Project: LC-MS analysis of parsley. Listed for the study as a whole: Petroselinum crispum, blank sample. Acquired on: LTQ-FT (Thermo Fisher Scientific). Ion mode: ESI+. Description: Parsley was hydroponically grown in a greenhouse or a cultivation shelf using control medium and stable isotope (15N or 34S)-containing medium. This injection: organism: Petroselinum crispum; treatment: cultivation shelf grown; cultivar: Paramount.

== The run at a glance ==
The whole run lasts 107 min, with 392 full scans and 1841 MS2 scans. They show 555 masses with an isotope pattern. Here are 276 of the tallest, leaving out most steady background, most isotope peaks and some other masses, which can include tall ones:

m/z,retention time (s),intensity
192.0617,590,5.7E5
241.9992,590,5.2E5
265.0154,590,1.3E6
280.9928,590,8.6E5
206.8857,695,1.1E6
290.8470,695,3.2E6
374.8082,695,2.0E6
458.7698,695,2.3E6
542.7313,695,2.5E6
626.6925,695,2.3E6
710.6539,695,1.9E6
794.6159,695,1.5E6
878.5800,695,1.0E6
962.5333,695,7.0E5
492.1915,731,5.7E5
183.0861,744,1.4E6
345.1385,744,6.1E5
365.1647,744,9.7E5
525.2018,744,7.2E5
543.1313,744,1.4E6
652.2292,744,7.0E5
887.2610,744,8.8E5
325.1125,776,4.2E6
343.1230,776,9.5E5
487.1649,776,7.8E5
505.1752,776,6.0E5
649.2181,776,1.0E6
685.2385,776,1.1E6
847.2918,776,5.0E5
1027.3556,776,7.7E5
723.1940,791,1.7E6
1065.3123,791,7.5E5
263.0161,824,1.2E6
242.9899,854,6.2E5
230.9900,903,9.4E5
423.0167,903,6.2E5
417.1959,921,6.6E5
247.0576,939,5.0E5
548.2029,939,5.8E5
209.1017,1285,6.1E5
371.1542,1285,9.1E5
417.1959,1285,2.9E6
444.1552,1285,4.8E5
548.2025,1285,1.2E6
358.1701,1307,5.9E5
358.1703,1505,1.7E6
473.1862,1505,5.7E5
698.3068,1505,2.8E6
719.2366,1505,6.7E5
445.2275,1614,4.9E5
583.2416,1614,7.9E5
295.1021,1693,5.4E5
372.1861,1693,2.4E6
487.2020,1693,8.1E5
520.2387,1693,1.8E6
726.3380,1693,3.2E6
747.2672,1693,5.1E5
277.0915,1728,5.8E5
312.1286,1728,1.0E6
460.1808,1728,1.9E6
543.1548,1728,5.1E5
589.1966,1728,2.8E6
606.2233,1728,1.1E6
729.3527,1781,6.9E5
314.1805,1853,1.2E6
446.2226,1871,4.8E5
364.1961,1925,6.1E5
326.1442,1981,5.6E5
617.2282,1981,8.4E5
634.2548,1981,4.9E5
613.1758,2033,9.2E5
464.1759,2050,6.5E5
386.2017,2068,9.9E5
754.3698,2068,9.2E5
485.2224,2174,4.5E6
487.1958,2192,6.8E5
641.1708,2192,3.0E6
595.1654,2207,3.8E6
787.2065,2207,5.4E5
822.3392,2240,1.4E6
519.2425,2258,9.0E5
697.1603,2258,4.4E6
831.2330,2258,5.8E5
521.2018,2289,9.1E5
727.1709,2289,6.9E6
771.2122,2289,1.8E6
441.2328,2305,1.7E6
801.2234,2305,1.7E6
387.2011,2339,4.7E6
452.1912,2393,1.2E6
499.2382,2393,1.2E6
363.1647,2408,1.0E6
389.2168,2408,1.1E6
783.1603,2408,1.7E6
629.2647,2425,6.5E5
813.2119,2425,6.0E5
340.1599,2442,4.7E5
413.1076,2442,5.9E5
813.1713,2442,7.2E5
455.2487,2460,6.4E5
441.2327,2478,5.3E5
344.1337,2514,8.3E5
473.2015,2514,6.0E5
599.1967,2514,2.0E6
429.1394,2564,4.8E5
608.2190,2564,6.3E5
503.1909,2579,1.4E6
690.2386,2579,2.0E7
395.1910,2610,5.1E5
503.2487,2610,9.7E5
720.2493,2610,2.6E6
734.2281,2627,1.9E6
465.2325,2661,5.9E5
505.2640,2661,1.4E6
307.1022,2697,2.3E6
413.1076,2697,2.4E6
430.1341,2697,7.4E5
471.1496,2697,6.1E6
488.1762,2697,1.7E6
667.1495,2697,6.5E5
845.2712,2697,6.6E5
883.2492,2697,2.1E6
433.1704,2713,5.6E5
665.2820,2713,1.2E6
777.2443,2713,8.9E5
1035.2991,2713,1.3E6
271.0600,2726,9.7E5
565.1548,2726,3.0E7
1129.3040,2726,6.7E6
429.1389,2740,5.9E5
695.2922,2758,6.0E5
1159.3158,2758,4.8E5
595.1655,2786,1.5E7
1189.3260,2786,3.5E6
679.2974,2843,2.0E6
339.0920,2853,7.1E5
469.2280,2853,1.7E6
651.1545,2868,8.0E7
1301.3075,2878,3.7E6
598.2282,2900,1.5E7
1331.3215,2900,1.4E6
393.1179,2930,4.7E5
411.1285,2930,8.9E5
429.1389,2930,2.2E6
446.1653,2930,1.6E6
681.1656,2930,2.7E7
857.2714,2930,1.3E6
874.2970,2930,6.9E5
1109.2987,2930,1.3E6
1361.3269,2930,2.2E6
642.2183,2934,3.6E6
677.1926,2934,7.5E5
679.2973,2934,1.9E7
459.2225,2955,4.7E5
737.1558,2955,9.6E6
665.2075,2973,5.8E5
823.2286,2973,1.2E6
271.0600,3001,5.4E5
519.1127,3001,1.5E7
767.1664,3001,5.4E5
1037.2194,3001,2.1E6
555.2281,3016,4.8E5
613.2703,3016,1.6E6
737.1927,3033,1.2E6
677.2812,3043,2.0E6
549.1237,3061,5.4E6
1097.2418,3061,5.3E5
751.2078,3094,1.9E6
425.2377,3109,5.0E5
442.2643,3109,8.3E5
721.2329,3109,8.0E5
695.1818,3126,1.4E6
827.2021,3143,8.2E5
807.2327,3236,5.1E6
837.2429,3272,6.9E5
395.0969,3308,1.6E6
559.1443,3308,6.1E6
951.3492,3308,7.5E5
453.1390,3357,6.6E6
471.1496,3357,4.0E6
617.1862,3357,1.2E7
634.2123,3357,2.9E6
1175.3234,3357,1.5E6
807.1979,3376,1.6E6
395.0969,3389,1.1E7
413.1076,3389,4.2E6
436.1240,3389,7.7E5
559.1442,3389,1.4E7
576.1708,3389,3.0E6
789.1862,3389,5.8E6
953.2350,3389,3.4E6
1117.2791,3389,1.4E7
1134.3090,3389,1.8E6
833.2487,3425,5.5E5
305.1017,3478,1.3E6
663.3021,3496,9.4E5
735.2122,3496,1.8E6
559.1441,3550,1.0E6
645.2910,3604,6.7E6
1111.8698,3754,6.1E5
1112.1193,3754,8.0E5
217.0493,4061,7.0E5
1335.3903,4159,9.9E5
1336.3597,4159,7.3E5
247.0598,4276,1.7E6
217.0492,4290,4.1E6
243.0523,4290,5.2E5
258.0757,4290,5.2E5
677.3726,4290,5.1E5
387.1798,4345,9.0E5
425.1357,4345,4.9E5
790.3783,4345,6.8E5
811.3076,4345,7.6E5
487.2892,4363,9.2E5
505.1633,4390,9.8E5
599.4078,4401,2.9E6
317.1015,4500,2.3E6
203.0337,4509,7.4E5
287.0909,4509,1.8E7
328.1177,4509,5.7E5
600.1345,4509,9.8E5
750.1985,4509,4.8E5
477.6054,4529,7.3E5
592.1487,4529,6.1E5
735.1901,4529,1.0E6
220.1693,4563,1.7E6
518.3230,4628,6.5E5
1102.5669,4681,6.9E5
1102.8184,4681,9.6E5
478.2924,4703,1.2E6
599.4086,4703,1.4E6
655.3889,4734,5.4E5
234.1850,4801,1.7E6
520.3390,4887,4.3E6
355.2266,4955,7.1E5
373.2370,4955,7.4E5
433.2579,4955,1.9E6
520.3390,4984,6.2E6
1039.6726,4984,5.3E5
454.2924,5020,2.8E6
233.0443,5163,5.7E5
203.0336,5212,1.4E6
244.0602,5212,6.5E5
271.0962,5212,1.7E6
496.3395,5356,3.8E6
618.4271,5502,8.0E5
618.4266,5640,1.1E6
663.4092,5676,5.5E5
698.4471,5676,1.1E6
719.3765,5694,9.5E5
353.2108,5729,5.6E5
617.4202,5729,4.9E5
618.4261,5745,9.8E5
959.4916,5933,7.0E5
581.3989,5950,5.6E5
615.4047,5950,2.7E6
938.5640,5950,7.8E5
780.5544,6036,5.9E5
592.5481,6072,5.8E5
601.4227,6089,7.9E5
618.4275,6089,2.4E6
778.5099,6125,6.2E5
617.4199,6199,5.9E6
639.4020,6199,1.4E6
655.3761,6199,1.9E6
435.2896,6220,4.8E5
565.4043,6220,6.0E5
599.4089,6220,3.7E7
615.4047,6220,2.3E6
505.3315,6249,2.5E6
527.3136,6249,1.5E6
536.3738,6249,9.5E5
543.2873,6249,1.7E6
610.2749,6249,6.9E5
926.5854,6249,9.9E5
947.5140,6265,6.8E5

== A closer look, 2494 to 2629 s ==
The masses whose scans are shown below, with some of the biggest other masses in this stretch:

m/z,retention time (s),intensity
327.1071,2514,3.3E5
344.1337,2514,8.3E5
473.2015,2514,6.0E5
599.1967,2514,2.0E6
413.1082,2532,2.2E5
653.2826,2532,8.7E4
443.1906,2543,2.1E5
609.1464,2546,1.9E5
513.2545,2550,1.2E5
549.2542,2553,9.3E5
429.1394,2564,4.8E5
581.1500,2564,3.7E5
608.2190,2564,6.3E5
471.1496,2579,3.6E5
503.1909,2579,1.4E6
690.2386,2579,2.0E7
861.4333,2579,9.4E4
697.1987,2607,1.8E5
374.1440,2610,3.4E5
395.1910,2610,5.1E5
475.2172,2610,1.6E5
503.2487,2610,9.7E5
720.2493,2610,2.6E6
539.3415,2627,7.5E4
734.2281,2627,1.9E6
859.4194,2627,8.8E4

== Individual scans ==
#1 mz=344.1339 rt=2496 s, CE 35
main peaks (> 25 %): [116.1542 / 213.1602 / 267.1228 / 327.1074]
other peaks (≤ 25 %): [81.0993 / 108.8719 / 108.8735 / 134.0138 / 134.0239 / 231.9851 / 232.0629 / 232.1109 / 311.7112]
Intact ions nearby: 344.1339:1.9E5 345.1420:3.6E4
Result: Ion formula probably C15H22NO8+.

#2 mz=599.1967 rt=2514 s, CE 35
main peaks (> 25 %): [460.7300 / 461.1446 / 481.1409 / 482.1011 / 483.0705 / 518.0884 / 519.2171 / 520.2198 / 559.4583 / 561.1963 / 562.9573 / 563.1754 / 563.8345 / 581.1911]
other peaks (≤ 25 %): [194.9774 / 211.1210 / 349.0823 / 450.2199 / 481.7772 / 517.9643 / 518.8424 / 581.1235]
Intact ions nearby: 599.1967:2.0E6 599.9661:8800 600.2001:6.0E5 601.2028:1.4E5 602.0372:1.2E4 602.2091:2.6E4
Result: Ion formula probably C27H35O15+. A better scan would help confirm this. Much of the strong signal is not assigned to this ion.

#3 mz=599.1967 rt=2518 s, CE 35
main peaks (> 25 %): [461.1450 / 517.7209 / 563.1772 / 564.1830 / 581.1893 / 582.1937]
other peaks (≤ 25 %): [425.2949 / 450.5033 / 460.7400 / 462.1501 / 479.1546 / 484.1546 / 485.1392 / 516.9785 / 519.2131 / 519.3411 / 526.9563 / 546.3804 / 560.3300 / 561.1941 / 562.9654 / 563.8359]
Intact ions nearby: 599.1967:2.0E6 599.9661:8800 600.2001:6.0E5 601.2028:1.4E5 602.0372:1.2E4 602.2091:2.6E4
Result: Ion formula probably C27H35O15+.
Candidates for C27H34O15 [M+H]+, with the chance of each: Phloretin + C-Hex, C-Hex, O=C(CCc1ccc(O)cc1)c1c(O)c(C2OC(CO)C(O)C(O)C2O)c(O)c(C2OC(CO)C(O)C(O)C2O)c1O: 21%; other: 79%
Fragment ions: 582.1937 = C27H34O14+•; 581.1893 = C27H33O14+ loss of H2O; 564.1830 = C27H32O13+•; 563.1772 = C27H31O13+ loss of 2 H2O; 479.1546 = C23H27O11+; 462.1501 = C23H26O10+•; 461.1450 = C23H25O10+

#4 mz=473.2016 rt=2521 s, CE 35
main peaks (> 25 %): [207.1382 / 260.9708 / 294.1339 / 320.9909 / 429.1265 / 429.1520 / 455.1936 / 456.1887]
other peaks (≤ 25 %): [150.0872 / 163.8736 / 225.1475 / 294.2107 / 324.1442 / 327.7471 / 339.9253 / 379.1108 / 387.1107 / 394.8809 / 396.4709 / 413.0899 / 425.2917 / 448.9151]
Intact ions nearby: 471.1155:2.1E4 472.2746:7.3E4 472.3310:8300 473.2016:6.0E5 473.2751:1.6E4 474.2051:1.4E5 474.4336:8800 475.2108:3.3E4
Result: Ion formula probably C22H33O11+. Much of the strong signal is not assigned to this ion.

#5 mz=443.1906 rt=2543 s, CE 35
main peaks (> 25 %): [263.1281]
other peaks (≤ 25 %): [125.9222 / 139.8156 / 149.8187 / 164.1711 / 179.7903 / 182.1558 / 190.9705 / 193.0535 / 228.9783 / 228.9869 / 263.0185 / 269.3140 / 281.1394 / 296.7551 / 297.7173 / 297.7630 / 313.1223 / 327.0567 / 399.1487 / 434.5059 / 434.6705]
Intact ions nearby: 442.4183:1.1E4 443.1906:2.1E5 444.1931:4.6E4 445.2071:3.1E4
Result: Ion formula probably C21H31O10+.
Fragment ions: 281.1394 = C15H21O5+; 263.1281 = C15H19O4+

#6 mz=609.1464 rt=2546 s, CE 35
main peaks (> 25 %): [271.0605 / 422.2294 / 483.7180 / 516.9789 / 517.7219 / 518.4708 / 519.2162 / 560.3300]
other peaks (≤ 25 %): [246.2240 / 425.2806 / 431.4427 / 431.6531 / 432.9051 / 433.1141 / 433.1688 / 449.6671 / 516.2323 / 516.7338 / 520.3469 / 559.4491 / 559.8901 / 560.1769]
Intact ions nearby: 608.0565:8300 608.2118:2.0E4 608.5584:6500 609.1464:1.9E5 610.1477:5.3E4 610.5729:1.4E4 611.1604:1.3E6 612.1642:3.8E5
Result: Ion formula probably C27H29O16+. A better scan would help confirm this. Much of the strong signal is not assigned to this ion.

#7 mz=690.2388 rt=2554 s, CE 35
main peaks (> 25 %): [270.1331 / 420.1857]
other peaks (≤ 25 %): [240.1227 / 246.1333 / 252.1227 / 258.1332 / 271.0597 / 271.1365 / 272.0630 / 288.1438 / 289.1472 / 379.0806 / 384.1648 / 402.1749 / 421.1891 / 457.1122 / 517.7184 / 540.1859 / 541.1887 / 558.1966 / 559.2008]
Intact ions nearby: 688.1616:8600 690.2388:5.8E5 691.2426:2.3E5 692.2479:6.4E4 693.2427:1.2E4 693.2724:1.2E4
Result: C33H40NO15+; most likely C33H39NO15 as [M+H]+. No structure assigned.
Fragment ions: 558.1966 = C28H32NO11+; 540.1859 = C28H30NO10+; 420.1857 = C18H30NO10+; 402.1749 = C18H28NO9+; 384.1648 = C18H26NO8+; 379.0806 = C21H15O7+; 288.1438 = C13H22NO6+; 271.0597 = C15H11O5+; 270.1331 = C13H20NO5+; 258.1332 = C12H20NO5+; 252.1227 = C13H18NO4+; 246.1333 = C11H20NO5+; 240.1227 = C12H18NO4+

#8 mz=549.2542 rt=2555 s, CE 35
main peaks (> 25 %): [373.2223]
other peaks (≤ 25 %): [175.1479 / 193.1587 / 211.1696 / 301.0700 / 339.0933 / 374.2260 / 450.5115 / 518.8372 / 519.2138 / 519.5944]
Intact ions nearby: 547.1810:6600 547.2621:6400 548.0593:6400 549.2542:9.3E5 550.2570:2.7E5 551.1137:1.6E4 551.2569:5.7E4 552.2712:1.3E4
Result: Ion formula probably C25H41O13+.
Candidates for C25H40O13 [M+H]+, with the chance of each: CC1=CC(=O)CC(C)(C)C1CCC(C)OC1OC(CO)C(O)C(O)C1OC1OC(C(=O)O)C(O)C(O)C1O: 35%; other: 65%
Fragment ions: 373.2223 = C19H33O7+; 211.1696 = C13H23O2+; 193.1587 = C13H21O+

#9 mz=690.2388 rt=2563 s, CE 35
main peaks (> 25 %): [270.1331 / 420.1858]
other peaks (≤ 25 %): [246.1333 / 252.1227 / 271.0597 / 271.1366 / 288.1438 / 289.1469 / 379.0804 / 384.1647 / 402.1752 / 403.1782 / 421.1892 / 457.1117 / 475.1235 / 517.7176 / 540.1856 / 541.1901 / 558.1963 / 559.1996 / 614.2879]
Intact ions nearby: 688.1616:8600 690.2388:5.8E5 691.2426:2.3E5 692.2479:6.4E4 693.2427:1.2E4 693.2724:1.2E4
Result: C33H40NO15+; most likely C33H39NO15 as [M+H]+. No structure assigned.
Fragment ions: 558.1963 = C28H32NO11+; 540.1856 = C28H30NO10+; 457.1117 = C23H21O10+; 420.1858 = C18H30NO10+; 402.1752 = C18H28NO9+; 384.1647 = C18H26NO8+; 288.1438 = C13H22NO6+; 271.0597 = C15H11O5+; 270.1331 = C13H20NO5+; 252.1227 = C13H18NO4+; 246.1333 = C11H20NO5+

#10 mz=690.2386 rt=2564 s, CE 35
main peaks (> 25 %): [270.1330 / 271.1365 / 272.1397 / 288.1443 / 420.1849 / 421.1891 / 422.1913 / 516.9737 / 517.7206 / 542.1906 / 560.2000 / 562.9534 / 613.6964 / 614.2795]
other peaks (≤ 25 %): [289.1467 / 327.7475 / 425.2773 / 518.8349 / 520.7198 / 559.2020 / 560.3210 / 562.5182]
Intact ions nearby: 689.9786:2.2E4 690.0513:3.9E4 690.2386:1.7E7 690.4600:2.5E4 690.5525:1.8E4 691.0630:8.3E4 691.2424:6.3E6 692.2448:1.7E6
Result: The ion is C33H40NO15+. A better scan would help confirm this.

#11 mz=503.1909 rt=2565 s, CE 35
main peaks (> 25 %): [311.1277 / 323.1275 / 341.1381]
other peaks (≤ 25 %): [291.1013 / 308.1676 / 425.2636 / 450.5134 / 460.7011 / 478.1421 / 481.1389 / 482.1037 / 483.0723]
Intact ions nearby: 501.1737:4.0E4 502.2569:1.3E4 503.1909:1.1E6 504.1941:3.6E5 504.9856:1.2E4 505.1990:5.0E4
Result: The ion is C26H31O10+.
Fragment ions: 341.1381 = C20H21O5+; 323.1275 = C20H19O4+; 311.1277 = C19H19O4+; 291.1013 = C19H15O3+

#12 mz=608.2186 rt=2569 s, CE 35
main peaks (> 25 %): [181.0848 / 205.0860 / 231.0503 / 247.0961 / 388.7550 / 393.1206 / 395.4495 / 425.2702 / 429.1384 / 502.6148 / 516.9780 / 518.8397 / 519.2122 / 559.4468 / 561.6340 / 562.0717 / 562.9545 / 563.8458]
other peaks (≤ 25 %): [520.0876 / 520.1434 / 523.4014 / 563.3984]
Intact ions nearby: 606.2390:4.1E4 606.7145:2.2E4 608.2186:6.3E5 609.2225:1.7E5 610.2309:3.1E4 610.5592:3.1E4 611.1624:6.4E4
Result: Ion formula probably C25H38NO16+. Much of the strong signal is not assigned to this ion.

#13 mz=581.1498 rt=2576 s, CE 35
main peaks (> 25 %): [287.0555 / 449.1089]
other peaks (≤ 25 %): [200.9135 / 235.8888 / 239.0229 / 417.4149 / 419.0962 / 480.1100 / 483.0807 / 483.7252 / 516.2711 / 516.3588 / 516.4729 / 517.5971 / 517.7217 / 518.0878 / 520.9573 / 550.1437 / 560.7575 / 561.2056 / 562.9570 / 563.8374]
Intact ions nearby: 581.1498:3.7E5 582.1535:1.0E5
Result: The ion is C26H29O15+.
Fragment ions: 449.1089 = C21H21O11+; 419.0962 = C20H19O10+; 287.0555 = C15H11O6+

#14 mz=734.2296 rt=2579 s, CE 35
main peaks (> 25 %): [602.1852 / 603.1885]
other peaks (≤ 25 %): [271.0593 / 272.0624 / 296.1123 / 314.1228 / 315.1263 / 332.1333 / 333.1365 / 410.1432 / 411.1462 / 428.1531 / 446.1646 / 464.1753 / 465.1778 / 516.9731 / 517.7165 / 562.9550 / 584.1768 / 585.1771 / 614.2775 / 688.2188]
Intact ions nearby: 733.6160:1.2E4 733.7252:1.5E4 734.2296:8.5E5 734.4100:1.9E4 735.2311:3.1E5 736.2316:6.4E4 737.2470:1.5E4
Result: Tentative formulas, best first: C34H40NO17+ 0.75. The first would be C34H36O17 as [M+NH4]+. Assuming C34H40NO17+: assigned ions: 603.1885 C33H31O11+, 602.1852 C29H32NO13+, 464.1753 C19H30NO12+, 446.1646 C19H28NO11+, 410.1432 C19H24NO9+, 332.1333 C14H22NO8+, 314.1228 C14H20NO7+, 296.1123 C14H18NO6+, 271.0593 C15H11O5+.

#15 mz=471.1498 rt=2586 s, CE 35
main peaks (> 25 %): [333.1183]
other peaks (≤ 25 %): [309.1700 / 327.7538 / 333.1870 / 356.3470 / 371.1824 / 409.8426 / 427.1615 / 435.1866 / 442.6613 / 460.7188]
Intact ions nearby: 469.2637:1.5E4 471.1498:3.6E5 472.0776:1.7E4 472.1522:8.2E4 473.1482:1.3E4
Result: Tentative formulas, best first: C21H27O12+ 0.66. The first would be C21H26O12 as [M+H]+. Assuming C21H27O12+: fragments: 427.1615 C20H27O10+, 333.1183 C14H21O9+, 309.1700 C17H25O5+.

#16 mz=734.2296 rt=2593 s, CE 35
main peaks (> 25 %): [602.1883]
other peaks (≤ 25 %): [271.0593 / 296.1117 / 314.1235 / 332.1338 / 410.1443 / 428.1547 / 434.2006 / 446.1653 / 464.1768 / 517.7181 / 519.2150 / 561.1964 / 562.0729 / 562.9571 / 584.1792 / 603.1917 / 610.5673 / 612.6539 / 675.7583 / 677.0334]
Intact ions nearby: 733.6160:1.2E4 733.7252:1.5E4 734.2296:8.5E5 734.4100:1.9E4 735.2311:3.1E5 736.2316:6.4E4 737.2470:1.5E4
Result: Mass differences fit C5H8O4 to 602.1883. Tentative formulas, best first: C34H40NO17+ 0.65. The first would be C34H36O17 as [M+NH4]+. Assuming C34H40NO17+: assigned ions: 602.1883 C29H32NO13+, 561.1964 C28H33O12+, 464.1768 C19H30NO12+, 446.1653 C19H28NO11+, 428.1547 C19H26NO10+, 410.1443 C19H24NO9+, 332.1338 C14H22NO8+, 314.1235 C14H20NO7+.

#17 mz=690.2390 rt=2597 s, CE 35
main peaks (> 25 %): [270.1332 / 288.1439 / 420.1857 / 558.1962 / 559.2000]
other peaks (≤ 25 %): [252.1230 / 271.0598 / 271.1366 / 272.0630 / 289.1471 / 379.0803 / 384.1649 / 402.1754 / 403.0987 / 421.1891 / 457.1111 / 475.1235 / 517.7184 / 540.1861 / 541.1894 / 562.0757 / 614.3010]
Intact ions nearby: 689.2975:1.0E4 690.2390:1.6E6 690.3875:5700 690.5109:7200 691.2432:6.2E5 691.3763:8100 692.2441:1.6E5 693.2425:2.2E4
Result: C33H40NO15+; most likely C33H39NO15 as [M+H]+. No structure assigned.
Fragment ions: 558.1962 = C28H32NO11+; 540.1861 = C28H30NO10+; 475.1235 = C23H23O11+; 420.1857 = C18H30NO10+; 402.1754 = C18H28NO9+; 384.1649 = C18H26NO8+; 288.1439 = C13H22NO6+; 271.0598 = C15H11O5+; 270.1332 = C13H20NO5+

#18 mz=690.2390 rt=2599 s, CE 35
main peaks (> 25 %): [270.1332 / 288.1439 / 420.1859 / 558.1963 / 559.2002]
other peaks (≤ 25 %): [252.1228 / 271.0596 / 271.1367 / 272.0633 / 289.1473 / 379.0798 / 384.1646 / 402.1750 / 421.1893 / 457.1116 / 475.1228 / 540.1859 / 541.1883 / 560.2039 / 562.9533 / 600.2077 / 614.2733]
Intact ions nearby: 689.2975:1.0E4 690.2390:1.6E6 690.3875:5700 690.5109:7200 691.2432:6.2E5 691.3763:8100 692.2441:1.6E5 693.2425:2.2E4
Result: C33H40NO15+; most likely C33H39NO15 as [M+H]+. No structure assigned.
Fragment ions: 558.1963 = C28H32NO11+; 540.1859 = C28H30NO10+; 420.1859 = C18H30NO10+; 402.1750 = C18H28NO9+; 384.1646 = C18H26NO8+; 288.1439 = C13H22NO6+; 271.0596 = C15H11O5+; 270.1332 = C13H20NO5+

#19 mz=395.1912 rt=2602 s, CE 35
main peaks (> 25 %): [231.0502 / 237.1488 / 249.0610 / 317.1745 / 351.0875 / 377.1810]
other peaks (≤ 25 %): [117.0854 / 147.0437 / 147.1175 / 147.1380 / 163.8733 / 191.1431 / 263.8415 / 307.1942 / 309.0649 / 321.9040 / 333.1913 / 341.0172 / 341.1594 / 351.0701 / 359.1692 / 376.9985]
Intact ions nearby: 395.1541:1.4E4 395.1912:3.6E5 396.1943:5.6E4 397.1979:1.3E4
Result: Mass differences fit H2O to 377.1810, 2 H2O to 359.1692, 3 H2O to 341.1594.

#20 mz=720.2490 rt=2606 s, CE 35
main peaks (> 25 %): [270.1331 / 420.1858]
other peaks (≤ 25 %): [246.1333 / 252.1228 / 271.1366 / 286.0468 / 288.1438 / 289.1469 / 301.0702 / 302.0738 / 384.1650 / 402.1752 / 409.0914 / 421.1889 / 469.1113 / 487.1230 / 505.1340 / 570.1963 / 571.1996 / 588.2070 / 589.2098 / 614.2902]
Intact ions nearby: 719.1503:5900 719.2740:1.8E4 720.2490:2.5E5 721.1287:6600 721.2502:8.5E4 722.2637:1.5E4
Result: C34H42NO16+; most likely C34H41NO16 as [M+H]+. No structure assigned.
Fragment ions: 588.2070 = C29H34NO12+; 570.1963 = C29H32NO11+; 487.1230 = C24H23O11+; 420.1858 = C18H30NO10+; 409.0914 = C22H17O8+; 402.1752 = C18H28NO9+; 384.1650 = C18H26NO8+; 301.0702 = C16H13O6+; 288.1438 = C13H22NO6+; 270.1331 = C13H20NO5+; 252.1228 = C13H18NO4+; 246.1333 = C11H20NO5+

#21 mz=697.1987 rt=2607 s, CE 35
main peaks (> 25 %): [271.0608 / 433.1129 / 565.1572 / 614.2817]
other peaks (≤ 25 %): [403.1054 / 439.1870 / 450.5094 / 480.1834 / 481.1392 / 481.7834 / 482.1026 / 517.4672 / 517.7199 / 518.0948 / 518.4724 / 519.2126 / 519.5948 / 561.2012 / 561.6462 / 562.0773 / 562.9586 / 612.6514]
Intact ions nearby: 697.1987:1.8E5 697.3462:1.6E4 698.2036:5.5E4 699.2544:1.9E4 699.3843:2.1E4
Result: Ion formula probably C31H37O18+.
Fragment ions: 565.1572 = C26H29O14+; 481.1392 = C15H29O17+; 433.1129 = C21H21O10+; 271.0608 = C15H11O5+

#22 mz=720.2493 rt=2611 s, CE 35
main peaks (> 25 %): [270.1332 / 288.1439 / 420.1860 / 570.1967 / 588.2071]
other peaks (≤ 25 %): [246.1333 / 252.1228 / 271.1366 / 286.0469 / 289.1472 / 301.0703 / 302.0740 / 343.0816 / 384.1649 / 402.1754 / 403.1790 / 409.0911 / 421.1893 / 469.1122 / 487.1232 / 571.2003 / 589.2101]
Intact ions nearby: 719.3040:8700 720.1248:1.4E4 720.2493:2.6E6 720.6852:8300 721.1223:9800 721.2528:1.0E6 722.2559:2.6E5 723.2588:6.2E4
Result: C34H42NO16+; most likely C34H41NO16 as [M+H]+. No structure assigned.
Fragment ions: 588.2071 = C29H34NO12+; 570.1967 = C29H32NO11+; 487.1232 = C24H23O11+; 420.1860 = C18H30NO10+; 409.0911 = C22H17O8+; 402.1754 = C18H28NO9+; 384.1649 = C18H26NO8+; 301.0703 = C16H13O6+; 288.1439 = C13H22NO6+; 270.1332 = C13H20NO5+; 252.1228 = C13H18NO4+; 246.1333 = C11H20NO5+

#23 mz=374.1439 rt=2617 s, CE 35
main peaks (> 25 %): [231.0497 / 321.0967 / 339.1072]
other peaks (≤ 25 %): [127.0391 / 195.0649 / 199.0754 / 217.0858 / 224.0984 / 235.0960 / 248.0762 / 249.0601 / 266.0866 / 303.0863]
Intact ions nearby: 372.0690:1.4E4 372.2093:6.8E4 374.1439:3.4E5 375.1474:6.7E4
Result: C16H24NO9+; most likely C16H20O9 as [M+NH4]+. No structure assigned.
Fragment ions: 339.1072 = C16H19O8+ loss of H2O + NH3; 321.0967 = C16H17O7+ loss of 2 H2O + NH3; 303.0863 = C16H15O6+; 266.0866 = C9H16NO8+; 249.0601 = C9H13O8+; 248.0762 = C9H14NO7+; 235.0960 = C13H15O4+; 231.0497 = C9H11O7+; 217.0858 = C13H13O3+; 199.0754 = C13H11O2+; 195.0649 = C10H11O4+

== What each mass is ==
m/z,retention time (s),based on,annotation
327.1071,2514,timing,probably an in-source fragment of the molecule that gives 344.1337 (tentatively C15H22NO8+)
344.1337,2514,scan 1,tentatively C15H22NO8+
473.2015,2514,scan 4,tentatively C22H33O11+ (the spectrum may be mixed)
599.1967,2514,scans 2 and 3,tentatively C27H35O15+ (the spectrum may be mixed)
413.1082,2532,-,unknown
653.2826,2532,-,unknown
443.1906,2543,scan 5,tentatively C21H31O10+
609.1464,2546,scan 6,tentatively C27H29O16+ (the spectrum may be mixed)
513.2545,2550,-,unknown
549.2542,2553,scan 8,tentatively C25H41O13+
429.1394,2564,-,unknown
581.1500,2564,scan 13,C26H29O15+
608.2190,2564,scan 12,tentatively C25H38NO16+ (the spectrum may be mixed)
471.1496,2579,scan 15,unknown
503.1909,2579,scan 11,C26H31O10+
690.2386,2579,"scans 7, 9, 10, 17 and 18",probably C33H39NO15 [M+H]+
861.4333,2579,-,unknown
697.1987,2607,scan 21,tentatively C31H37O18+
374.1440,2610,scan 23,probably C16H20O9 [M+NH4]+
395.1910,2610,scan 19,unknown
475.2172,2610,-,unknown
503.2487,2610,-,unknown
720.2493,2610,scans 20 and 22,probably C34H41NO16 [M+H]+
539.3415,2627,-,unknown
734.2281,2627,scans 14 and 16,unknown
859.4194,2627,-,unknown